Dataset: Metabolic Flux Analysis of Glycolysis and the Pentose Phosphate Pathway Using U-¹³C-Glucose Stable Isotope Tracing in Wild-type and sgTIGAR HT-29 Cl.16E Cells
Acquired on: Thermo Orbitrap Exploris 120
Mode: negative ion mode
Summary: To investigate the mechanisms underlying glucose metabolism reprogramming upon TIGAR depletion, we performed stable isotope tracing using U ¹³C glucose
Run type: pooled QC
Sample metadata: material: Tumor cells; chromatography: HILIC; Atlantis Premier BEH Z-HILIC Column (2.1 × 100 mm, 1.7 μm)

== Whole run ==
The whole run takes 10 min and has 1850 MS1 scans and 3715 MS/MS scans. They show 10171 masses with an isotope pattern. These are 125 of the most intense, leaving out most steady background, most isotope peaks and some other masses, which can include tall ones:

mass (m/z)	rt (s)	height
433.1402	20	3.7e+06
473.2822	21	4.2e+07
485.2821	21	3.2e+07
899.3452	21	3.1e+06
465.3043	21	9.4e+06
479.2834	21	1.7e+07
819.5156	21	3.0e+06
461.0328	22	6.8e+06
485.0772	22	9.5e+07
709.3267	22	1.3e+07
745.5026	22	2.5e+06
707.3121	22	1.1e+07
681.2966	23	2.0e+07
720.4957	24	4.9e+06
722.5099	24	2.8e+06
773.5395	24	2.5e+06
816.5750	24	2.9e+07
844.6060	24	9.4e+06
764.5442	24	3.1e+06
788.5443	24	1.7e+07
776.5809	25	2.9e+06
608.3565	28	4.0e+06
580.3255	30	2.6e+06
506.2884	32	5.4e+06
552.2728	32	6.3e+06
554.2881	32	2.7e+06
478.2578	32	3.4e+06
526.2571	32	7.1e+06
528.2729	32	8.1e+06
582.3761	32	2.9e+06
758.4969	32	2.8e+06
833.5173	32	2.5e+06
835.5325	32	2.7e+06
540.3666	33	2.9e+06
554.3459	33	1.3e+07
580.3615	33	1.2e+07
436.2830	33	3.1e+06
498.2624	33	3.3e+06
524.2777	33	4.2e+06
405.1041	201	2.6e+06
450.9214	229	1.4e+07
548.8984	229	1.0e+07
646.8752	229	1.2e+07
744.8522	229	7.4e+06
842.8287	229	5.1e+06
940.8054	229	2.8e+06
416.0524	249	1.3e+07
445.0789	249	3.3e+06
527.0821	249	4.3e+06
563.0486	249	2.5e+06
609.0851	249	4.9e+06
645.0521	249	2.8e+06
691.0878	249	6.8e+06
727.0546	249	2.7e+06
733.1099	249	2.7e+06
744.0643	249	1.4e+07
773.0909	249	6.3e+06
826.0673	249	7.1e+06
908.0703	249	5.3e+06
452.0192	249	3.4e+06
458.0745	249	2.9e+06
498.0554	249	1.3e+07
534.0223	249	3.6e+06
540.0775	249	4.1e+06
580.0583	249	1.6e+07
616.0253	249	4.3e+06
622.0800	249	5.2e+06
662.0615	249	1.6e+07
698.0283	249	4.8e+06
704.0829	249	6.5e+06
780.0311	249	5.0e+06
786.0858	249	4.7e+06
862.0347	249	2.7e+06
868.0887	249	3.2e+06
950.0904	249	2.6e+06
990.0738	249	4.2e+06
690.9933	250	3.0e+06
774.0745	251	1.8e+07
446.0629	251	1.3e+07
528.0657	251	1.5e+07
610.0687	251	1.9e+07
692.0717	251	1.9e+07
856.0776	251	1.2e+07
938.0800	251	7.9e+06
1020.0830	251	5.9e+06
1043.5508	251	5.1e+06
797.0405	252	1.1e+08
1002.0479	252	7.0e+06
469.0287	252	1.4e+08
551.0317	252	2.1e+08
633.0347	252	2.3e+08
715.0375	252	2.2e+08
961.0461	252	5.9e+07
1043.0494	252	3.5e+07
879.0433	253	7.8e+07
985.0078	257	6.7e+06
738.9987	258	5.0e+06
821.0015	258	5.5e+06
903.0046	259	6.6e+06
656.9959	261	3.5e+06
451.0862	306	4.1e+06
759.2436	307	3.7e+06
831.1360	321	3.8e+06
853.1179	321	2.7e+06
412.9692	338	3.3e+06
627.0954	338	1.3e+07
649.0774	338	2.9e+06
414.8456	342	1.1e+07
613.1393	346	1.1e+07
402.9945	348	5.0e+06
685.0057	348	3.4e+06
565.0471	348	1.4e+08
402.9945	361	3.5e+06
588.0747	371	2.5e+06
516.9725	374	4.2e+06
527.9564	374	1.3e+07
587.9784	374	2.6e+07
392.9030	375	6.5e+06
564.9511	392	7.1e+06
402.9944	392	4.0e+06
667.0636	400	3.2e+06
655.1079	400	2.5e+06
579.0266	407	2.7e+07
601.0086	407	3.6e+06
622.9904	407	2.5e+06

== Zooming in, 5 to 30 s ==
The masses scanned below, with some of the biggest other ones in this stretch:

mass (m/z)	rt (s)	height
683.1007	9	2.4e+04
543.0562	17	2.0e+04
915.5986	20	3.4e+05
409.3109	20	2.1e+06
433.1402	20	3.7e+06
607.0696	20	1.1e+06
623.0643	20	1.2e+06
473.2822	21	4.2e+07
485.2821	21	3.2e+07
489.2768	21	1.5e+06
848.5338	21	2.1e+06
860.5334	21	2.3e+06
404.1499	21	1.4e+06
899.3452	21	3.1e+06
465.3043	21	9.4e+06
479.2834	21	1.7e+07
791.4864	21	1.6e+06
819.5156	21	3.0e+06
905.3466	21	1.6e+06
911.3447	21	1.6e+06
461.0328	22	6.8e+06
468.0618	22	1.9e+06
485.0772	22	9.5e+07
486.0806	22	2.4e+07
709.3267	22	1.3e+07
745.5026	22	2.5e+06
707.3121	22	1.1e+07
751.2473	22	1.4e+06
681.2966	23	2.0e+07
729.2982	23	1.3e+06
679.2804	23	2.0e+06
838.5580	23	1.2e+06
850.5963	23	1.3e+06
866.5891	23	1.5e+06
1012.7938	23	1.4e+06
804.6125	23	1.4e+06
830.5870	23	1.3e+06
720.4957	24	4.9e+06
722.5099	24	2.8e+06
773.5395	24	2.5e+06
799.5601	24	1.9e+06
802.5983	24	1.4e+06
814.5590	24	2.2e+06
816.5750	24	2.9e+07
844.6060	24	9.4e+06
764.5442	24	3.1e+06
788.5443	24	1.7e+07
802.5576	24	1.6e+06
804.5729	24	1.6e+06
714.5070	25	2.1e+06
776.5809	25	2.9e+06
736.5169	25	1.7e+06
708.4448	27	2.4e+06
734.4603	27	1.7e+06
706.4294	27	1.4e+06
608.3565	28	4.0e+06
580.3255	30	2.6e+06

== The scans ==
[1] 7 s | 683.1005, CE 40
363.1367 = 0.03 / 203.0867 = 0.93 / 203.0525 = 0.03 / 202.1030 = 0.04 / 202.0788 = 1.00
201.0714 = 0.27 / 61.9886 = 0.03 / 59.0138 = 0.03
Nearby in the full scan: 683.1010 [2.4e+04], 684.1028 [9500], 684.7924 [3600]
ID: Candidate ion formulas, none certain: C38H18F3N4O4S-, score 0.11.

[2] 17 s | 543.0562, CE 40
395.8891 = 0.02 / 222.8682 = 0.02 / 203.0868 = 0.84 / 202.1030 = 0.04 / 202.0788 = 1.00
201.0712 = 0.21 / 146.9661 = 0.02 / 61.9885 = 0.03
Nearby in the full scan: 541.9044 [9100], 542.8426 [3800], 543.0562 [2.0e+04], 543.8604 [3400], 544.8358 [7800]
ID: Candidate ion formulas, none certain: C20H19N2O14S-, score 0.15.

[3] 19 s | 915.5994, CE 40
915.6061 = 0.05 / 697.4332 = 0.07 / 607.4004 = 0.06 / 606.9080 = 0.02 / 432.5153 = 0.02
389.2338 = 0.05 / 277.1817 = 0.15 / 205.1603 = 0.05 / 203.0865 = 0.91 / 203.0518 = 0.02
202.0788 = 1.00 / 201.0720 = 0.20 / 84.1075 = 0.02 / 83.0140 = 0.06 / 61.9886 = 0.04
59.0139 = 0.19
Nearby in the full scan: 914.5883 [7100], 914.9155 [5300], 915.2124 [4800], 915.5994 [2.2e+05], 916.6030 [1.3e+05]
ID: By mass alone: 83.0140 C4H3O2-, 59.0139 C2H3O2-.

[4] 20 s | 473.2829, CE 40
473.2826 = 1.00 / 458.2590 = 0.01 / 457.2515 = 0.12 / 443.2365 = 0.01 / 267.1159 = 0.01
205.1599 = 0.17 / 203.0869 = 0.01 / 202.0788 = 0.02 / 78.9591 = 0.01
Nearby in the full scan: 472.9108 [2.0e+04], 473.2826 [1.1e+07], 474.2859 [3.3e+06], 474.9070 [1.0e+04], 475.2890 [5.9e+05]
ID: Ion C28H42O4P-, likely [M-H]- of C28H43O4P; structure open.
Assigned peaks:
m/z 78.9591 O3P-
m/z 205.1599 C14H21O-
m/z 267.1159 C14H20O3P-
m/z 443.2365 C26H36O4P- loss of C2H6
m/z 457.2515 C27H38O4P- loss of CH4
m/z 473.2826 C28H42O4P- precursor
Candidates for C28H43O4P [M-H]-, with the chance of each:
bis(2,4-ditert-butylphenyl) hydrogen phosphate, CC(C)(C)c1ccc(OP(=O)(O)Oc2ccc(C(C)(C)C)cc2C(C)(C)C)c(C(C)(C)C)c1, p=44%
bis(3,5-ditert-butyl-4-hydroxyphenyl)phosphinic acid, CC(C)(C)c1cc(P(=O)(O)c2cc(C(C)(C)C)c(O)c(C(C)(C)C)c2)cc(C(C)(C)C)c1O, p=11%
bis(3,5-ditert-butylphenyl) hydrogen phosphate, CC(C)(C)c1cc(OP(=O)(O)Oc2cc(C(C)(C)C)cc(C(C)(C)C)c2)cc(C(C)(C)C)c1, p=4%
none of these, p=41%

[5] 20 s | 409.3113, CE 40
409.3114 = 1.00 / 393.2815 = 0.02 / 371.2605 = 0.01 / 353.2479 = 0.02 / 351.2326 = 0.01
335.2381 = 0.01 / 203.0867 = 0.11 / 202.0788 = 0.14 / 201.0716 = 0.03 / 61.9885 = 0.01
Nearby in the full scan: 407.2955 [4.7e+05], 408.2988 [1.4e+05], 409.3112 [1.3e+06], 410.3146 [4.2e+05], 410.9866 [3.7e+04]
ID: Ion C28H41O2-, likely [M-H]- of C28H42O2; structure open.

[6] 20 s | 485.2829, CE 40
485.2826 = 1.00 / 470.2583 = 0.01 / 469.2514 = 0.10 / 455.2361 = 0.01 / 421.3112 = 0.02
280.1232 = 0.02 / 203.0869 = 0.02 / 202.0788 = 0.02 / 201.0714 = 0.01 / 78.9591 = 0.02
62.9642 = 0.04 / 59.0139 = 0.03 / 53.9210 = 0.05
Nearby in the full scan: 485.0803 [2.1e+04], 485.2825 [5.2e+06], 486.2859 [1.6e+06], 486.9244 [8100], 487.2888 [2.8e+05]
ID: Tentatively CC(C)(C)c1cc2c(c(C(C)(C)C)c1)OP(=O)(O)Oc1c(cc(C(C)(C)C)cc1C(C)(C)C)C2 (C29H43O4P, [M-H]-).
Assigned peaks:
m/z 78.9591 O3P-
m/z 280.1232 C15H21O3P-•
m/z 455.2361 C27H36O4P- loss of C2H6
m/z 469.2514 C28H38O4P- loss of CH4
m/z 485.2826 C29H42O4P- precursor
Candidates for C29H43O4P [M-H]-, with the chance of each:
CC(C)(C)c1cc2c(c(C(C)(C)C)c1)OP(=O)(O)Oc1c(cc(C(C)(C)C)cc1C(C)(C)C)C2, p=63%
none of these, p=37%

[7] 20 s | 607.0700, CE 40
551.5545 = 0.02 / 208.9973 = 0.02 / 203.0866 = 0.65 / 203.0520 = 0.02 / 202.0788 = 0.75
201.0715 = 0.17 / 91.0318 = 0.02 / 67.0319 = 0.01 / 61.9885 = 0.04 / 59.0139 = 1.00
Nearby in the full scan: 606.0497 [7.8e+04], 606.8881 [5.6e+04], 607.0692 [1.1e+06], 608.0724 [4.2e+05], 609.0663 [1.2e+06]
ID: Candidate ion formulas, none certain: C16H25N4O17P2-, score 0.29. By mass alone: 59.0139 C2H3O2-.

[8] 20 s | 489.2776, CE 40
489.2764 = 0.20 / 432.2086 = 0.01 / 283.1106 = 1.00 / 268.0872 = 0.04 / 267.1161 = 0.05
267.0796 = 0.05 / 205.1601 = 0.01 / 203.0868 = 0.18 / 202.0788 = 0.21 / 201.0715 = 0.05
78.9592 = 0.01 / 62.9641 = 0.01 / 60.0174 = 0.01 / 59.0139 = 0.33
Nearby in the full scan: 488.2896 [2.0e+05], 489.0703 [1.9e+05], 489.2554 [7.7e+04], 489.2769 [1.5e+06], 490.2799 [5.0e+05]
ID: Candidate ion formulas, none certain: C28H42O5P-, score 0.64. If right, neutral C28H43O5P, [M-H]-. Under C28H42O5P-: assigned product ions: 283.1106 C14H20O4P-, 267.1161 C14H20O3P-, 267.0796 C13H16O4P-, 59.0139 C2H3O2-.

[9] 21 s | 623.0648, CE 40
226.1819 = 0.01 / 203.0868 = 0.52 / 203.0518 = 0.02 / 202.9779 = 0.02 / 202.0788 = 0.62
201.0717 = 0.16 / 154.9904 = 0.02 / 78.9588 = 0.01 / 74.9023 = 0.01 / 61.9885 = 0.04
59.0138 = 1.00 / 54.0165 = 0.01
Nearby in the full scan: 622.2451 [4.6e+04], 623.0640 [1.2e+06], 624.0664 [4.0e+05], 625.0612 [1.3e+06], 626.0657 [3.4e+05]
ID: Candidate ion formulas, none certain: C16H25N4O18P2-, score 0.30. By mass alone: 59.0138 C2H3O2-.

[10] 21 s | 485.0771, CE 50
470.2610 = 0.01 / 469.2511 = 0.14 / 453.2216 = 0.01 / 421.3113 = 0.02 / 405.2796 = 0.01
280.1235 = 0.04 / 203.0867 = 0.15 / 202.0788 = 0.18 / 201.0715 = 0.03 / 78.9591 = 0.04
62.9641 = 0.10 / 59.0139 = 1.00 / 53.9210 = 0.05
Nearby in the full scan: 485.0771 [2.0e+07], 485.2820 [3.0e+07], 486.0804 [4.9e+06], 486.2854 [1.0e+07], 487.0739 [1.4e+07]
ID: Candidate ion formulas, none certain: C20H23O10P2-, score 0.50; C22H23Cl2O8-, score 0.26. By mass alone: 59.0139 C2H3O2-. The spectrum may be mixed.

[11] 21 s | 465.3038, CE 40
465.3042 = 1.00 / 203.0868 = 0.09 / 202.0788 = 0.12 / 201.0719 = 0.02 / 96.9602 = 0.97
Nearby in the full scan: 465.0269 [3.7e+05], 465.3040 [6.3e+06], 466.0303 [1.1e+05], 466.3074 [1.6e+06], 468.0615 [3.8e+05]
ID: [M-H]- of C27H46O4S: cholesterol sulfate, CC(C)CCCC(C)C1CCC2C3CC=C4CC(OS(=O)(=O)O)CCC4(C)C3CCC12C, or an isomer much like it.
Assigned peaks:
m/z 96.9602 HO4S-
m/z 465.3042 C27H45O4S- precursor
Candidates for C27H46O4S [M-H]-, with the chance of each:
cholesterol sulfate, CC(C)CCCC(C)C1CCC2C3CC=C4CC(OS(=O)(=O)O)CCC4(C)C3CCC12C, p=34%
CC(C)CCCC(C)C1CCC2C3CC=C4C(OS(=O)(=O)O)CCCC4(C)C3CCC12C, p=4%
CC(CCC(C)(C)C)C1CCC2C3CC=C4CC(OS(=O)(=O)O)CCC4(C)C3CCC12C, p=3%
none of these, p=59%

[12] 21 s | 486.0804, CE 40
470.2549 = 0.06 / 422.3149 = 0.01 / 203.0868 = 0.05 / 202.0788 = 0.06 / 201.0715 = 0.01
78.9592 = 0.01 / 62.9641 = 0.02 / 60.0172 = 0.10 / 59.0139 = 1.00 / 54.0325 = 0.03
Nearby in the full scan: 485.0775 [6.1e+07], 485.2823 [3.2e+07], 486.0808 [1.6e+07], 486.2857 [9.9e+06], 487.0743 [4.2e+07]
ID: Candidate ion formulas, none certain: C19H21NO12P-, score 0.61. If right, neutral C19H22NO12P, [M-H]-. By mass alone: 59.0139 C2H3O2-.

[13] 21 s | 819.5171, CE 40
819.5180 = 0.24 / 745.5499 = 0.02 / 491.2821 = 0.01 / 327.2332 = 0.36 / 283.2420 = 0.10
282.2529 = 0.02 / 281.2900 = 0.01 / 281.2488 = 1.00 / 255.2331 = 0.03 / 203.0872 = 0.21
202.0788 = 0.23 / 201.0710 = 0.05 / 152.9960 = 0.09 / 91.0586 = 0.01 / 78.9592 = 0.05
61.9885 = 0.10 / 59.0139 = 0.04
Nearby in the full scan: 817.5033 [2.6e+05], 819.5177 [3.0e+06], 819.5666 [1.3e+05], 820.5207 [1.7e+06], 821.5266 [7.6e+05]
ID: [M-H]- of PG 18:1_22:6, C46H77O10P (rule-based lipid annotation). Chain lengths come from the fragments; sn-positions and double-bond positions are open.
Assigned peaks:
m/z 59.0139 C2H3O2-
m/z 78.9592 O3P-
m/z 152.9960 C3H6O5P-
m/z 281.2488 C18H33O2-
m/z 327.2332 C22H31O2-
m/z 819.5180 C46H76O10P- precursor

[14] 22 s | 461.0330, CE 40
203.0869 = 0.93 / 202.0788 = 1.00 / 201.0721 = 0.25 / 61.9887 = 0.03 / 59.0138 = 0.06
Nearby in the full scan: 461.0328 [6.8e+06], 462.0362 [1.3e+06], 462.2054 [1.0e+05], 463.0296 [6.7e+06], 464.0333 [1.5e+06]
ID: Likely copper adduct ion: CuC18H22O8S-.

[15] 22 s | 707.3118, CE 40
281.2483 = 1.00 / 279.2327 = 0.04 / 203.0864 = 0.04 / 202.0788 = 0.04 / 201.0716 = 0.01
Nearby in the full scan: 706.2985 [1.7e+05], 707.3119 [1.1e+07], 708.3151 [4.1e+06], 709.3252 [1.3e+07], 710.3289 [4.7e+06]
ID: Candidate ion formulas, none certain: C32H51O17-, score 0.64. If right, neutral C32H52O17, [M-H]-.

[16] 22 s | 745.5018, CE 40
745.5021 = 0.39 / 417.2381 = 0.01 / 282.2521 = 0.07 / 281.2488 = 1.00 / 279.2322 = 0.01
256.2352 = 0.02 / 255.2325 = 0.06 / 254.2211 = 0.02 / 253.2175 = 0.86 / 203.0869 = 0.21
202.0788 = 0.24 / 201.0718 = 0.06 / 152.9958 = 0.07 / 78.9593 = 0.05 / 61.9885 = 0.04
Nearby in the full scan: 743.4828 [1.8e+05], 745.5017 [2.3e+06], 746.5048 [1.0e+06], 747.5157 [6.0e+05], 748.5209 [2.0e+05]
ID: [M-H]- of PG 16:1_18:1, C40H75O10P (rule-based lipid annotation).
Assigned peaks:
m/z 78.9593 O3P-
m/z 152.9958 C3H6O5P-
m/z 253.2175 C16H29O2-
m/z 255.2325 C16H31O2-
m/z 281.2488 C18H33O2-
m/z 745.5021 C40H74O10P- precursor

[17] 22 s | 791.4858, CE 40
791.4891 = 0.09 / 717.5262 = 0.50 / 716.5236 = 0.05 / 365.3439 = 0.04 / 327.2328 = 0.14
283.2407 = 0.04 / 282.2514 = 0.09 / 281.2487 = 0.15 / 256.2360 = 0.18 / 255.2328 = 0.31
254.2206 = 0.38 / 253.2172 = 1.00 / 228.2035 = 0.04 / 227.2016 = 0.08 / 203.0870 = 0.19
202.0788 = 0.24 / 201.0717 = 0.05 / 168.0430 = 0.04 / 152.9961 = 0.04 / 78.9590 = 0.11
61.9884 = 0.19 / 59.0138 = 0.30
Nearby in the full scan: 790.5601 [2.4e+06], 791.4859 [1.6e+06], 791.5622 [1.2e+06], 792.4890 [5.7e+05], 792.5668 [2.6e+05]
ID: The fragments point to phosphatidylglycerol (or its isomer BMP): PG 16:1_22:6, C44H73O10P, [M-H]-.
Assigned peaks:
m/z 59.0138 C2H3O2-
m/z 78.9590 O3P-
m/z 227.2016 C14H27O2-
m/z 253.2172 C16H29O2-
m/z 255.2328 C16H31O2-
m/z 281.2487 C18H33O2-
m/z 327.2328 C22H31O2-
m/z 791.4891 C44H72O10P- precursor

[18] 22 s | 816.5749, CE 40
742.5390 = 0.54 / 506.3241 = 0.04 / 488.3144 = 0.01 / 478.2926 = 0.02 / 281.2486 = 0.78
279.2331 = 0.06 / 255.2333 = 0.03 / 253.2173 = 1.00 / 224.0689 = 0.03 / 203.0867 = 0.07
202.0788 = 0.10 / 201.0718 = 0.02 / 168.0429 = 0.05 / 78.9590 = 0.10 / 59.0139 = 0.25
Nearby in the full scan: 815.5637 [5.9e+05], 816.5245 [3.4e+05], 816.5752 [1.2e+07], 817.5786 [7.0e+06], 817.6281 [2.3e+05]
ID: Lipid: PC 16:1_18:1 (C42H80NO8P, [M+CH3COO]-).
Assigned peaks:
m/z 59.0139 C2H3O2-
m/z 78.9590 O3P-
m/z 168.0429 C4H11NO4P-
m/z 253.2173 C16H29O2-
m/z 279.2331 C18H31O2-
m/z 281.2486 C18H33O2-
m/z 742.5390 C41H77NO8P- loss of C3H6O2

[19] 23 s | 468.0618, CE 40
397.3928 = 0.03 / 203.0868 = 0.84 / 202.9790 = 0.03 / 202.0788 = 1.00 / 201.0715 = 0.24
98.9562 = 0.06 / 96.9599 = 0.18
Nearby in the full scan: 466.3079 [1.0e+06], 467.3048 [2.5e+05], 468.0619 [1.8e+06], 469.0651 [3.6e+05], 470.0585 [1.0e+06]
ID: Likely copper adduct ion: CuC18H26O8Cl-.

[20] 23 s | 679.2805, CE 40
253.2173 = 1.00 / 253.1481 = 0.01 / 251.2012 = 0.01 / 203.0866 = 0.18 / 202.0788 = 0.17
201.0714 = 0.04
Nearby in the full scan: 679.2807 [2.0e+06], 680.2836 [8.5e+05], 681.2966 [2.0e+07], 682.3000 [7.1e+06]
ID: Candidate ion formulas, none certain: C30H47O17-, score 0.38; C35H43N4O8S-, score 0.09.

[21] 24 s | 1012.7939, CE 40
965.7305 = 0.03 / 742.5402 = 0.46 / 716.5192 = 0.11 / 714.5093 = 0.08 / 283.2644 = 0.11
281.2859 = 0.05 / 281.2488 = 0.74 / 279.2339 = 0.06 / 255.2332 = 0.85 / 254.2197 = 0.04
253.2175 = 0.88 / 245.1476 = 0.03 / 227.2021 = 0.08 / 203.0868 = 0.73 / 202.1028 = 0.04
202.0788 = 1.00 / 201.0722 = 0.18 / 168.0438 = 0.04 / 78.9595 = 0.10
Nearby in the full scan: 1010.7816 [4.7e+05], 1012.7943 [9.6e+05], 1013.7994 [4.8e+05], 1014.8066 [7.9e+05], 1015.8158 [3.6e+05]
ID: Tentative composition C58H111NO10P-.
Assigned peaks:
m/z 78.9595 O3P-
m/z 227.2021 C14H27O2-
m/z 253.2175 C16H29O2-
m/z 255.2332 C16H31O2-
m/z 279.2339 C18H31O2-
m/z 281.2488 C18H33O2-
m/z 281.2859 C19H37O-
m/z 283.2644 C18H35O2-
m/z 714.5093 C39H73NO8P-
m/z 742.5402 C41H77NO8P-

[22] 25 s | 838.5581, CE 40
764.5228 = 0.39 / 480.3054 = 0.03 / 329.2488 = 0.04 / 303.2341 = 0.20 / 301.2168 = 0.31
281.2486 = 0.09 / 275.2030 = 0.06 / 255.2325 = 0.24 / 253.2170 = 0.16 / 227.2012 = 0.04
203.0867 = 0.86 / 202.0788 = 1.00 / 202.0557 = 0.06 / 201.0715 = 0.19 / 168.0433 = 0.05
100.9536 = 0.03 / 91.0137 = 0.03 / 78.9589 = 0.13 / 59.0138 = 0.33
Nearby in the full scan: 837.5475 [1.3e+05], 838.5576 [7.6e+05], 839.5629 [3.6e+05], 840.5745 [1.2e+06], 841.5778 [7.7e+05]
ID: Comes out with scan 18, and the two masses fit one molecule, C42H80NO8P, as [M+CH3COO]- there and [M-H+CH3COONa]- here. The ion is then C44H82NNaO10P-.
Assigned peaks:
m/z 59.0138 C2H3O2-
m/z 78.9589 O3P-
m/z 253.2170 C16H29O2-
m/z 255.2325 C16H31O2-
m/z 281.2486 C18H33O2-
m/z 301.2168 C20H29O2-

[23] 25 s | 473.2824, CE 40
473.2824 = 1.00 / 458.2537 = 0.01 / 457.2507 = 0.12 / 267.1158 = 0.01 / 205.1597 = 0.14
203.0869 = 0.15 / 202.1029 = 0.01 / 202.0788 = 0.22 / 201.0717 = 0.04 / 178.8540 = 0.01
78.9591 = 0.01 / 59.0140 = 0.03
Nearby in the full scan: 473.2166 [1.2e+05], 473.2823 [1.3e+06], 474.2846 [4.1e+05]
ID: Ion C28H42O4P-, likely [M-H]- of C28H43O4P; structure open.
Assigned peaks:
m/z 78.9591 O3P-
m/z 205.1597 C14H21O-
m/z 267.1158 C14H20O3P-
m/z 457.2507 C27H38O4P- loss of CH4
m/z 473.2824 C28H42O4P- precursor
Candidates for C28H43O4P [M-H]-, with the chance of each:
bis(2,4-ditert-butylphenyl) hydrogen phosphate, CC(C)(C)c1ccc(OP(=O)(O)Oc2ccc(C(C)(C)C)cc2C(C)(C)C)c(C(C)(C)C)c1, p=24%
bis(3,5-ditert-butyl-4-hydroxyphenyl)phosphinic acid, CC(C)(C)c1cc(P(=O)(O)c2cc(C(C)(C)C)c(O)c(C(C)(C)C)c2)cc(C(C)(C)C)c1O, p=22%
bis(3,5-ditert-butylphenyl) hydrogen phosphate, CC(C)(C)c1cc(OP(=O)(O)Oc2cc(C(C)(C)C)cc(C(C)(C)C)c2)cc(C(C)(C)C)c1, p=9%
CC(C)(C)CC(C)(C)c1ccc(OP(=O)(O)Oc2ccc(C(C)(C)CC(C)(C)C)cc2)cc1, p=6%
none of these, p=39%

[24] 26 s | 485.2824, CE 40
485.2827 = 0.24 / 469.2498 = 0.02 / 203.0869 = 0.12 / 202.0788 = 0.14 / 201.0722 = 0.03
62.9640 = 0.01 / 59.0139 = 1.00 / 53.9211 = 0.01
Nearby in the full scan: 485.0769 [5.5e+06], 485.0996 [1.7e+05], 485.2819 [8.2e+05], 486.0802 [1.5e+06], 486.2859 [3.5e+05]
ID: Tentative composition C29H42O4P-. This scan alone may not settle the call. The spectrum may be mixed.

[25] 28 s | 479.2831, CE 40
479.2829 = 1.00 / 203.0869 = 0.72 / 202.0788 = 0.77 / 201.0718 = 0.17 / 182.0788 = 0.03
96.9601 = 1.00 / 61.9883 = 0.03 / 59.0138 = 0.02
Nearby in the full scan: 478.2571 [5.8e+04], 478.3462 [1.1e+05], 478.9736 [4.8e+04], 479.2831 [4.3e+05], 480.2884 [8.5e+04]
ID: Candidate ion formulas, none certain: C27H43O5S-, score 0.22.

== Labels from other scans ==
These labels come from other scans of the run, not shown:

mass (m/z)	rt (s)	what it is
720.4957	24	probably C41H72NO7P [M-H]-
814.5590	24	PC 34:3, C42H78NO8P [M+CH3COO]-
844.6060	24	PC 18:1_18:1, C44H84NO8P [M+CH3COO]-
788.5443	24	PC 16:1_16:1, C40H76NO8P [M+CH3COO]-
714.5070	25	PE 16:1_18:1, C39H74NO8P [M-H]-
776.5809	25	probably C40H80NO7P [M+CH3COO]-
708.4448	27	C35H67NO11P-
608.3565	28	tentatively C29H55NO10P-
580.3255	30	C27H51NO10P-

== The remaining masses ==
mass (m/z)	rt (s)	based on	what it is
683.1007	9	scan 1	not assigned
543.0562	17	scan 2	not assigned
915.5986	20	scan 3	not assigned
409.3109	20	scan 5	probably C28H42O2 [M-H]-
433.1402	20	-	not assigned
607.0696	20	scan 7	not assigned
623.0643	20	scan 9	not assigned
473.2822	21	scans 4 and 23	probably C28H43O4P [M-H]-
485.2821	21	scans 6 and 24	tentatively CC(C)(C)c1cc2c(c(C(C)(C)C)c1)OP(=O)(O)Oc1c(cc(C(C)(C)C)cc1C(C)(C)C)C2, C29H43O4P [M-H]-, usually a lab contaminant
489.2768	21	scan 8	not assigned
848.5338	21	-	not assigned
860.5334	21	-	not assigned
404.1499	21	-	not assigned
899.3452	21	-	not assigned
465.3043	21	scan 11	cholesterol sulfate or an isomer, C27H46O4S [M-H]-
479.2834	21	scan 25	not assigned
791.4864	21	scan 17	PG 16:1_22:6 or its isomer BMP, C44H73O10P [M-H]-
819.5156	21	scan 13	PG 18:1_22:6 or its isomer BMP, C46H77O10P [M-H]-
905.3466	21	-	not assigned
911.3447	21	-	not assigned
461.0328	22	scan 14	probably a copper adduct ion
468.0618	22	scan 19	probably a copper adduct ion
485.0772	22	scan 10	not assigned
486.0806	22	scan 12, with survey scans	probably an isotope peak of 485.0772
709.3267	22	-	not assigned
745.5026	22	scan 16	PG 16:1_18:1 or its isomer BMP, C40H75O10P [M-H]-
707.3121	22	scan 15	not assigned
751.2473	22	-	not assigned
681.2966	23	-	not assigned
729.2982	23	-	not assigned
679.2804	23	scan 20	not assigned
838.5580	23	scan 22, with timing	probably [M-H+CH3COONa]- of the molecule that gives 816.5750 (PC 16:1_18:1)
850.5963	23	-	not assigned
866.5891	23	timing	probably [M-H+CH3COONa]- of the molecule that gives 844.6060 (PC 18:1_18:1)
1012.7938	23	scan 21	tentatively C58H111NO10P-
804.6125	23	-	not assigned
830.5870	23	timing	probably [M+HCOO]- of the molecule that gives 844.6060 (PC 18:1_18:1)
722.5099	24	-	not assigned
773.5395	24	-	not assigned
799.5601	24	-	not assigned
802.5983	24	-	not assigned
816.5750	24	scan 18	PC 16:1_18:1, C42H80NO8P [M+CH3COO]-
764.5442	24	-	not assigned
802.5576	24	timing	probably [M+HCOO]- of the molecule that gives 816.5750 (PC 16:1_18:1)
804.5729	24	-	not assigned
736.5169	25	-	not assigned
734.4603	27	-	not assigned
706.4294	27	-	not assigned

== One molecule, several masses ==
- At 24 s, 3 masses probably come from one molecule, PC 16:1_18:1 (C42H80NO8P): 816.5750 [M+CH3COO]-, 802.5576 [M+HCOO]- and 838.5580 [M-H+CH3COONa]-.
- At 24 s, 3 masses probably come from one molecule, PC 18:1_18:1 (C44H84NO8P): 844.6060 [M+CH3COO]-, 830.5870 [M+HCOO]- and 866.5891 [M-H+CH3COONa]-.